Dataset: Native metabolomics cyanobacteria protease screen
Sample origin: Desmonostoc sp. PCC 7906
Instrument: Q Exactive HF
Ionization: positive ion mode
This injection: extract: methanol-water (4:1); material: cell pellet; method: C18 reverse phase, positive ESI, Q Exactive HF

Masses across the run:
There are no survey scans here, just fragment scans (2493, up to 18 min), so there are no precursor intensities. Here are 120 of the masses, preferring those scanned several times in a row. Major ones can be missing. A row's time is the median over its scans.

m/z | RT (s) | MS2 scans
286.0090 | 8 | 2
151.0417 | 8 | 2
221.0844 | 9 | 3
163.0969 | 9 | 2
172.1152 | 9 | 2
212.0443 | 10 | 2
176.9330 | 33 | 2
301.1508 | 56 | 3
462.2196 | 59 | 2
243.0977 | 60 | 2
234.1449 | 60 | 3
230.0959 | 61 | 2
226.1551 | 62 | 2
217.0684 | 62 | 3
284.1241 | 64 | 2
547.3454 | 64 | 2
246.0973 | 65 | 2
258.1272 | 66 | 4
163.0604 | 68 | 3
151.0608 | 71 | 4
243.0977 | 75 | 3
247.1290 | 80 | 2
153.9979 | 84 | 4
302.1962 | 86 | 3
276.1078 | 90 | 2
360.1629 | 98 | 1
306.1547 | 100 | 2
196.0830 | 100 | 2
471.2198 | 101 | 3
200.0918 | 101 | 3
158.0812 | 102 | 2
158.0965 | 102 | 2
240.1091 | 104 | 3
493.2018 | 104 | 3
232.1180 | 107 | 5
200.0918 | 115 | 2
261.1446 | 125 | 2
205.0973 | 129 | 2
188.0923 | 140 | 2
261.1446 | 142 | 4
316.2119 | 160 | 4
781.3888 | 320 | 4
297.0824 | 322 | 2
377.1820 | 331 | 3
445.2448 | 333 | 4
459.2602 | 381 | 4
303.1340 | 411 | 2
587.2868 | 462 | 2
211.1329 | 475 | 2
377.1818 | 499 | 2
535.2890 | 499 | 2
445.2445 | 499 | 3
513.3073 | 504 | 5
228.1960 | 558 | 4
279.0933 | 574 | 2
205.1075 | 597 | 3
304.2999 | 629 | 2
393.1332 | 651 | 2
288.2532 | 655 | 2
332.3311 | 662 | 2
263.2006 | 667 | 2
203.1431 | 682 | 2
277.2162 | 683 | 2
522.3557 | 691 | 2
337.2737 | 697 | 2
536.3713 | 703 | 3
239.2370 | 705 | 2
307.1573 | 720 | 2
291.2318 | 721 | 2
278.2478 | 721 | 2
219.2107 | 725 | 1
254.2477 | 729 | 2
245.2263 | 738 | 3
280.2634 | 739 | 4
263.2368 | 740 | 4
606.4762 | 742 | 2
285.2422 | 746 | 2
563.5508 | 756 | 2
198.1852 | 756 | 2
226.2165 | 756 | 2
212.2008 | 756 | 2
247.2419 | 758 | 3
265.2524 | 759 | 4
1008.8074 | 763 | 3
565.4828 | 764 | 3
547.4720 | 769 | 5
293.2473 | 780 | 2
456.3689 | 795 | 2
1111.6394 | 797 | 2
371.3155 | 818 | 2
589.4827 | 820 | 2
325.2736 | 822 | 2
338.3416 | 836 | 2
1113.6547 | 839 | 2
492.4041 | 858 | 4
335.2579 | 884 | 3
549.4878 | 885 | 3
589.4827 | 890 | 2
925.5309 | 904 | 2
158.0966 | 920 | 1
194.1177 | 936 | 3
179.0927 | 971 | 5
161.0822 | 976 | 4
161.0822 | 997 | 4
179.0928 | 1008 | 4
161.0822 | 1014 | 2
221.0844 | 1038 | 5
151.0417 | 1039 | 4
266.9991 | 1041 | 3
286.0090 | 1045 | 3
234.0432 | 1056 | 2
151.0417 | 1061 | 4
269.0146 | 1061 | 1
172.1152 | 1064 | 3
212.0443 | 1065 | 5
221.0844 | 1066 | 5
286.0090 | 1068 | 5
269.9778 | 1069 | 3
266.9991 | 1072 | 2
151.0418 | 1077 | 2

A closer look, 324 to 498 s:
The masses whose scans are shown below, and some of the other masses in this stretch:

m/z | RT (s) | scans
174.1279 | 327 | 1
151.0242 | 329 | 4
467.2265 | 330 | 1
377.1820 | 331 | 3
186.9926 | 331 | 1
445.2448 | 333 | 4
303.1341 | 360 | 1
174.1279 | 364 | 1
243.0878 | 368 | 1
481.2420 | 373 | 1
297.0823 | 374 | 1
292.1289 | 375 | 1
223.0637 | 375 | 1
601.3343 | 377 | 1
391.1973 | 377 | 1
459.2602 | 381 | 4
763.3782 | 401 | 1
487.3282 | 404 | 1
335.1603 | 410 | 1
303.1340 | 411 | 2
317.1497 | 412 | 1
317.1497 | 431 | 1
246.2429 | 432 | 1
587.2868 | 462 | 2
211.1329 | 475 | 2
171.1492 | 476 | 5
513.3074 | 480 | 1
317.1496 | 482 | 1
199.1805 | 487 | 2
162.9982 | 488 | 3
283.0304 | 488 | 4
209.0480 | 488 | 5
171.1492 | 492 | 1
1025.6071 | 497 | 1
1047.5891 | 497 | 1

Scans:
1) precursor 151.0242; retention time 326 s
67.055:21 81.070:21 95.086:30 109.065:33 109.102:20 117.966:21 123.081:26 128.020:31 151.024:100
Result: Best ion formula, uncertain: C4H7O6+. May be an in-source fragment. Much of the strong signal is not assigned to this ion.

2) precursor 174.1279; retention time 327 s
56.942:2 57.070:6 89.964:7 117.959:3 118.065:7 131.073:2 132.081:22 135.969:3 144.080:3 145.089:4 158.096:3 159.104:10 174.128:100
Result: Tentatively 2,2,4-Trimethyl-1,2-dihydroquinoline, CC1=CC(C)(C)Nc2ccccc21 (C12H15N, [M+H]+). Confidence 0.64.
Fragment ions: 174.128: C12H16N+ (precursor); 158.096: C11H12N+; 145.089: C10H11N+•; 144.080: C10H10N+; 132.081: C9H10N+; 131.073: C9H9N+•; 118.065: C8H8N+; 57.070: C4H9+
Structure candidates for C12H15N [M+H]+, most likely first: 2,2,4-Trimethyl-1,2-dihydroquinoline, CC1=CC(C)(C)Nc2ccccc21 (0.64); 3-tert-butyl-1H-indole, CC(C)(C)c1c[nH]c2ccccc12 (0.06); 2-tert-butyl-3H-indole, CC(C)(C)C1=Nc2ccccc2C1 (0.04); none of these (0.26)

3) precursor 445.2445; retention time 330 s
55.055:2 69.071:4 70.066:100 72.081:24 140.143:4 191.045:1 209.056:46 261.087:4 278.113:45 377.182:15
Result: Tentatively deprenylmuscoride A, C=CC(C)(C)NC(C(=O)N1CCCC1c1nc(-c2nc(C(=O)O)c(C)o2)c(C)o1)C(C)C or a related isomer (C23H32N4O5, [M+H]+). Confidence 0.52. Class: Carboxylic acids and derivatives.
Fragment ions: 278.113: C13H16N3O4+; 261.087: C13H13N2O4+; 209.056: C9H9N2O4+; 72.081: C4H10N+; 70.066: C4H8N+; 69.071: C5H9+
Structure candidates for C23H32N4O5 [M+H]+, most likely first: deprenylmuscoride A, C=CC(C)(C)NC(C(=O)N1CCCC1c1nc(-c2nc(C(=O)O)c(C)o2)c(C)o1)C(C)C (0.43); CC(C)=CCNC(C(=O)N1CCCC1c1nc(-c2nc(C(=O)O)c(C)o2)c(C)o1)C(C)C (in silico) (0.04); none of these (0.53)

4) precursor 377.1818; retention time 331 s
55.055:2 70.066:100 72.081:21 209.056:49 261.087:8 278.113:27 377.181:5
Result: Best ion formula, uncertain: C18H25N4O5+. This ion alone may not settle the call. Confidence 0.60.
Fragment ions: 377.181: C18H25N4O5+ (precursor); 209.056: C9H9N2O4+; 72.081: C4H10N+; 70.066: C4H8N+

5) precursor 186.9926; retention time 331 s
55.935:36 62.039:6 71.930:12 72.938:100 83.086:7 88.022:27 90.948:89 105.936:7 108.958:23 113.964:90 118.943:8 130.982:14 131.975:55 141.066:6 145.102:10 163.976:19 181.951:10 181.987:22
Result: Reads as inorganic or metal-containing ion. Confidence 0.80.

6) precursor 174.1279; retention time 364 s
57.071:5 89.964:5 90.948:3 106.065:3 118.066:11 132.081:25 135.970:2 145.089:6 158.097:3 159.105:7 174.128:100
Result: Tentatively 2,2,4-Trimethyl-1,2-dihydroquinoline, CC1=CC(C)(C)Nc2ccccc21 (C12H15N, [M+H]+). Confidence 0.63.
Fragment ions: 174.128: C12H16N+ (precursor); 159.105: C11H13N+•; 158.097: C11H12N+; 145.089: C10H11N+•; 132.081: C9H10N+; 118.066: C8H8N+; 106.065: C7H8N+; 57.071: C4H9+
Structure candidates for C12H15N [M+H]+, most likely first: 2,2,4-Trimethyl-1,2-dihydroquinoline, CC1=CC(C)(C)Nc2ccccc21 (0.63); 3-tert-butyl-1H-indole, CC(C)(C)c1c[nH]c2ccccc12 (0.06); 2-tert-butyl-3H-indole, CC(C)(C)C1=Nc2ccccc2C1 (0.04); none of these (0.27)

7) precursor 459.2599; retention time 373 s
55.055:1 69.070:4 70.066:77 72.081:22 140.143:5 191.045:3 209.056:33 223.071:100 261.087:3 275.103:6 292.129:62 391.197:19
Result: Likely formula C24H34N4O5 ([M+H]+, ion C24H35N4O5+). Confidence 0.90. Class: Carboxylic acids and derivatives.
Fragment ions: 275.103: C14H15N2O4+; 223.071: C10H11N2O4+; 209.056: C9H9N2O4+; 140.143: C9H18N+; 72.081: C4H10N+; 70.066: C4H8N+; 69.070: C5H9+
Structure candidates for C24H34N4O5 [M+H]+, most likely first: C=CC(C)(C)NC(C(=O)N1CCCC1c1nc(-c2nc(C(=O)OC)c(C)o2)c(C)o1)C(C)C (in silico) (0.19); none of these (0.81)

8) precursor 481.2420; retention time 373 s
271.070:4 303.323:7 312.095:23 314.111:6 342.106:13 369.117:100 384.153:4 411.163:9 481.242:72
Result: Ion formula C24H34N4NaO5+; adduct and structure open. This ion alone may not settle the call.

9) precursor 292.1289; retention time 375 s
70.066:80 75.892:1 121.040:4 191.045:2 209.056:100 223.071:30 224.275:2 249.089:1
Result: Level 4: C14H18N3O4+.
Fragment ions: 223.071: C10H11N2O4+; 209.056: C9H9N2O4+; 70.066: C4H8N+

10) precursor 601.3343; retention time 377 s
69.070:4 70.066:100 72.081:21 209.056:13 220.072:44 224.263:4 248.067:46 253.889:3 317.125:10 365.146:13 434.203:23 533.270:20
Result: Low-mass fragments fit 72.081 C4H10N+, 70.066 C4H8N+. Often a marker: 70.066 (proline immonium); isomers are possible.

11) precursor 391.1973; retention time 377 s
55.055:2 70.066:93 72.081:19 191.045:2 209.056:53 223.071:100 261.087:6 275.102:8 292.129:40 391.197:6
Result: Low-mass fragments fit 72.081 C4H10N+, 70.066 C4H8N+. Often a marker: 70.066 (proline immonium); isomers are possible.

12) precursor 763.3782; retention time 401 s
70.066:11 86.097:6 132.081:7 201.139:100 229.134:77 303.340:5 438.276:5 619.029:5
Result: Low-mass fragments fit 86.097 C5H12N+, 70.066 C4H8N+.

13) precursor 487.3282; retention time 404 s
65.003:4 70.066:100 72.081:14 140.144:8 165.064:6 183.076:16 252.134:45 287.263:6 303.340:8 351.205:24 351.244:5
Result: Low-mass fragments fit 140.144 C9H18N+, 72.081 C4H10N+, 70.066 C4H8N+. Often a marker: 70.066 (proline immonium); isomers are possible.

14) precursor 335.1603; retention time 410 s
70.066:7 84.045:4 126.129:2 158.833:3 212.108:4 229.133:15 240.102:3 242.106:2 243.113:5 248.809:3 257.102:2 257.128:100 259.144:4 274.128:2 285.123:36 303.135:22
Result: Likely formula C17H22N2O5 ([M+H]+, ion C17H23N2O5+). Confidence 0.91.
Fragment ions: 303.135: C16H19N2O4+; 257.128: C15H17N2O2+; 243.113: C14H15N2O2+; 229.133: C14H17N2O+; 70.066: C4H8N+

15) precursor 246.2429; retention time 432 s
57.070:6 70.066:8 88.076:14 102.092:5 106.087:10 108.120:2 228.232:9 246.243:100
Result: Ion formula C14H32NO2+; adduct and structure open. Confidence 1.00.
Fragment ions: 246.243: C14H32NO2+ (precursor); 228.232: C14H30NO+; 57.070: C4H9+

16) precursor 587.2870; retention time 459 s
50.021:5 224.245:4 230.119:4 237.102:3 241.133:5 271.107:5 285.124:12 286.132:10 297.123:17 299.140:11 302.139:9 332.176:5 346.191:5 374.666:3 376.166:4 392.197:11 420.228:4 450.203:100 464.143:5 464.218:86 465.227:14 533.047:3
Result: Likely formula C33H38N4O6 ([M+H]+, ion C33H39N4O6+). Confidence 0.95. Class: Tetrapyrroles and derivatives.
Fragment ions: 465.227: C26H31N3O5+•; 450.203: C25H28N3O5+; 392.197: C23H26N3O3+; 376.166: C22H22N3O3+; 332.176: C21H22N3O+; 302.139: C17H20NO4+; 299.140: C17H19N2O3+; 297.123: C14H19NO6+•; 286.132: C16H18N2O3+•; 285.124: C16H17N2O3+

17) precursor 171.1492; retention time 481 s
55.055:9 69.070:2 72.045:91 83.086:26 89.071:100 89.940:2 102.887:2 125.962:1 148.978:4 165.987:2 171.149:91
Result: Likely formula C9H18N2O ([M+H]+, ion C9H19N2O+). Confidence 0.91.
Fragment ions: 171.149: C9H19N2O+ (precursor); 89.071: C3H9N2O+; 83.086: C6H11+; 72.045: C3H6NO+; 55.055: C4H7+
Structure candidates for C9H18N2O [M+H]+, most likely first: 3-Cyclohexyl-1,1-dimethylurea, CN(C)C(=O)NC1CCCCC1 (0.28); none of these (0.72)

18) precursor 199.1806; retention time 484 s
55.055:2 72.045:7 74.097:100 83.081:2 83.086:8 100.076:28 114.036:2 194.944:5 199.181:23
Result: Likely formula C11H22N2O ([M+H]+, ion C11H23N2O+). Confidence 0.96. Class: Organic carbonic acids and derivatives.
Fragment ions: 199.181: C11H23N2O+ (precursor); 100.076: C5H10NO+; 83.086: C6H11+; 74.097: C4H12N+; 72.045: C3H6NO+
Structure candidates for C11H22N2O [M+H]+, most likely first: 3-cyclohexyl-1,1-diethylurea, CCN(CC)C(=O)NC1CCCCC1 (0.20); none of these (0.80)

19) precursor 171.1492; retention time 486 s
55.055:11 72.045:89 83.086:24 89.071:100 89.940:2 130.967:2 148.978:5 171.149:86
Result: Likely formula C9H18N2O ([M+H]+, ion C9H19N2O+). Confidence 0.91.
Fragment ions: 171.149: C9H19N2O+ (precursor); 89.071: C3H9N2O+; 83.086: C6H11+; 72.045: C3H6NO+; 55.055: C4H7+
Structure candidates for C9H18N2O [M+H]+, most likely first: 3-Cyclohexyl-1,1-dimethylurea, CN(C)C(=O)NC1CCCCC1 (0.28); none of these (0.72)

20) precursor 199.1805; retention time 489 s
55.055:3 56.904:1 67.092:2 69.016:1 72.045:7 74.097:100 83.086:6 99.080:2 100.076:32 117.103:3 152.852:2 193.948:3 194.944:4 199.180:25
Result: Likely formula C11H22N2O ([M+H]+, ion C11H23N2O+). Confidence 0.95. Class: Organic carbonic acids and derivatives.
Fragment ions: 199.180: C11H23N2O+ (precursor); 100.076: C5H10NO+; 83.086: C6H11+; 74.097: C4H12N+; 72.045: C3H6NO+
Structure candidates for C11H22N2O [M+H]+, most likely first: 3-cyclohexyl-1,1-diethylurea, CCN(CC)C(=O)NC1CCCCC1 (0.20); none of these (0.80)

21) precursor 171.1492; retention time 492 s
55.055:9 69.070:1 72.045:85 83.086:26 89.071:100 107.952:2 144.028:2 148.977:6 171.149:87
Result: Likely formula C9H18N2O ([M+H]+, ion C9H19N2O+). Confidence 0.91.
Fragment ions: 171.149: C9H19N2O+ (precursor); 89.071: C3H9N2O+; 83.086: C6H11+; 72.045: C3H6NO+; 55.055: C4H7+
Structure candidates for C9H18N2O [M+H]+, most likely first: 3-Cyclohexyl-1,1-dimethylurea, CN(C)C(=O)NC1CCCCC1 (0.28); none of these (0.72)

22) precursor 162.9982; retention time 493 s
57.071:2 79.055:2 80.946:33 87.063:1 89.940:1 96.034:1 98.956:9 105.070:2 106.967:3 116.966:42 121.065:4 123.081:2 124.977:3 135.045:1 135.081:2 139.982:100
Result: Reads as inorganic or metal-containing ion. Confidence 0.80.

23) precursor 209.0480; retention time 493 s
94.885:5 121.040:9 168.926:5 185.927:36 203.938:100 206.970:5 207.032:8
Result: Reads as inorganic or metal-containing ion. Confidence 0.80.

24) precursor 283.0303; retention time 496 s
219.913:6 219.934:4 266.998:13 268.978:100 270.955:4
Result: Reads as inorganic or metal-containing ion. Confidence 0.80.

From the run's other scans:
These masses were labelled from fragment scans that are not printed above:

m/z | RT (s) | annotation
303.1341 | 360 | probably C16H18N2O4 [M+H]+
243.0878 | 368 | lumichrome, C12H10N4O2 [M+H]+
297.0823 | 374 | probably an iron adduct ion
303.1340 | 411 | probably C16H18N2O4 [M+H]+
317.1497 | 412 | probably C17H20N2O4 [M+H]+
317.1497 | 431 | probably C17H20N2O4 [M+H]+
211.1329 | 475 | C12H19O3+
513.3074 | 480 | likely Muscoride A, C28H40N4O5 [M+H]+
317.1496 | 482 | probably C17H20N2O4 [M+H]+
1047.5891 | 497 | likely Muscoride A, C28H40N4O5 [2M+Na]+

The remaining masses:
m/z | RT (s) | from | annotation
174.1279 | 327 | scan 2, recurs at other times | tentatively 2,2,4-Trimethyl-1,2-dihydroquinoline, C12H15N [M+H]+, usually a lab contaminant (perhaps background, or a peak's tail)
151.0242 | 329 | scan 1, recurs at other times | tentatively C4H7O6+ (the spectrum may be mixed) (perhaps background, or a peak's tail)
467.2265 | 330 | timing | probably [M+Na]+ of the molecule that gives 445.2448 (tentatively deprenylmuscoride A or an isomer)
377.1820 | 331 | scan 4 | tentatively C18H25N4O5+
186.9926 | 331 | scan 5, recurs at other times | probably an inorganic or metal-containing ion (perhaps background, or a peak's tail)
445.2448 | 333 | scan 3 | tentatively deprenylmuscoride A or an isomer, C23H32N4O5 [M+H]+
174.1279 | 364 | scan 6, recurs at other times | tentatively 2,2,4-Trimethyl-1,2-dihydroquinoline, C12H15N [M+H]+, usually a lab contaminant (perhaps background, or a peak's tail)
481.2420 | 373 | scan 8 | probably C24H34N4NaO5+
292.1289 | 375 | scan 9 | C14H18N3O4+
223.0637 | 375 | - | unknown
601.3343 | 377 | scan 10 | unknown
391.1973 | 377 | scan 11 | unknown
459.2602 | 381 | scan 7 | probably C24H34N4O5 [M+H]+
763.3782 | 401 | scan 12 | unknown
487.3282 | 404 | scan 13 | unknown
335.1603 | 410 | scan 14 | probably C17H22N2O5 [M+H]+
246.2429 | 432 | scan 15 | C14H32NO2+
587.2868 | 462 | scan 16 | probably C33H38N4O6 [M+H]+
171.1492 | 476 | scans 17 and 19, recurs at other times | probably C9H18N2O [M+H]+ (perhaps background, or a peak's tail)
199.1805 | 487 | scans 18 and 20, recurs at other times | probably C11H22N2O [M+H]+ (perhaps background, or a peak's tail)
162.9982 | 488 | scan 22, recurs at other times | probably an inorganic or metal-containing ion (perhaps background, or a peak's tail)
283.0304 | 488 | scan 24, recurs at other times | probably an inorganic or metal-containing ion (perhaps background, or a peak's tail)
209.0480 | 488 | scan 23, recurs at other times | probably an inorganic or metal-containing ion (perhaps background, or a peak's tail)
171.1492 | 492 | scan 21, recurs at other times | probably C9H18N2O [M+H]+ (perhaps background, or a peak's tail)
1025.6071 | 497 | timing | probably [2M+H]+ of the molecule that gives 1047.5891 (likely Muscoride A)

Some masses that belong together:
- At 333 s, 2 masses probably come from one molecule, tentatively deprenylmuscoride A or an isomer (C23H32N4O5): 445.2448 [M+H]+ and 467.2265 [M+Na]+.
- At 497 s, 2 masses probably come from one molecule, likely Muscoride A (C28H40N4O5): 1047.5891 [2M+Na]+ and 1025.6071 [2M+H]+.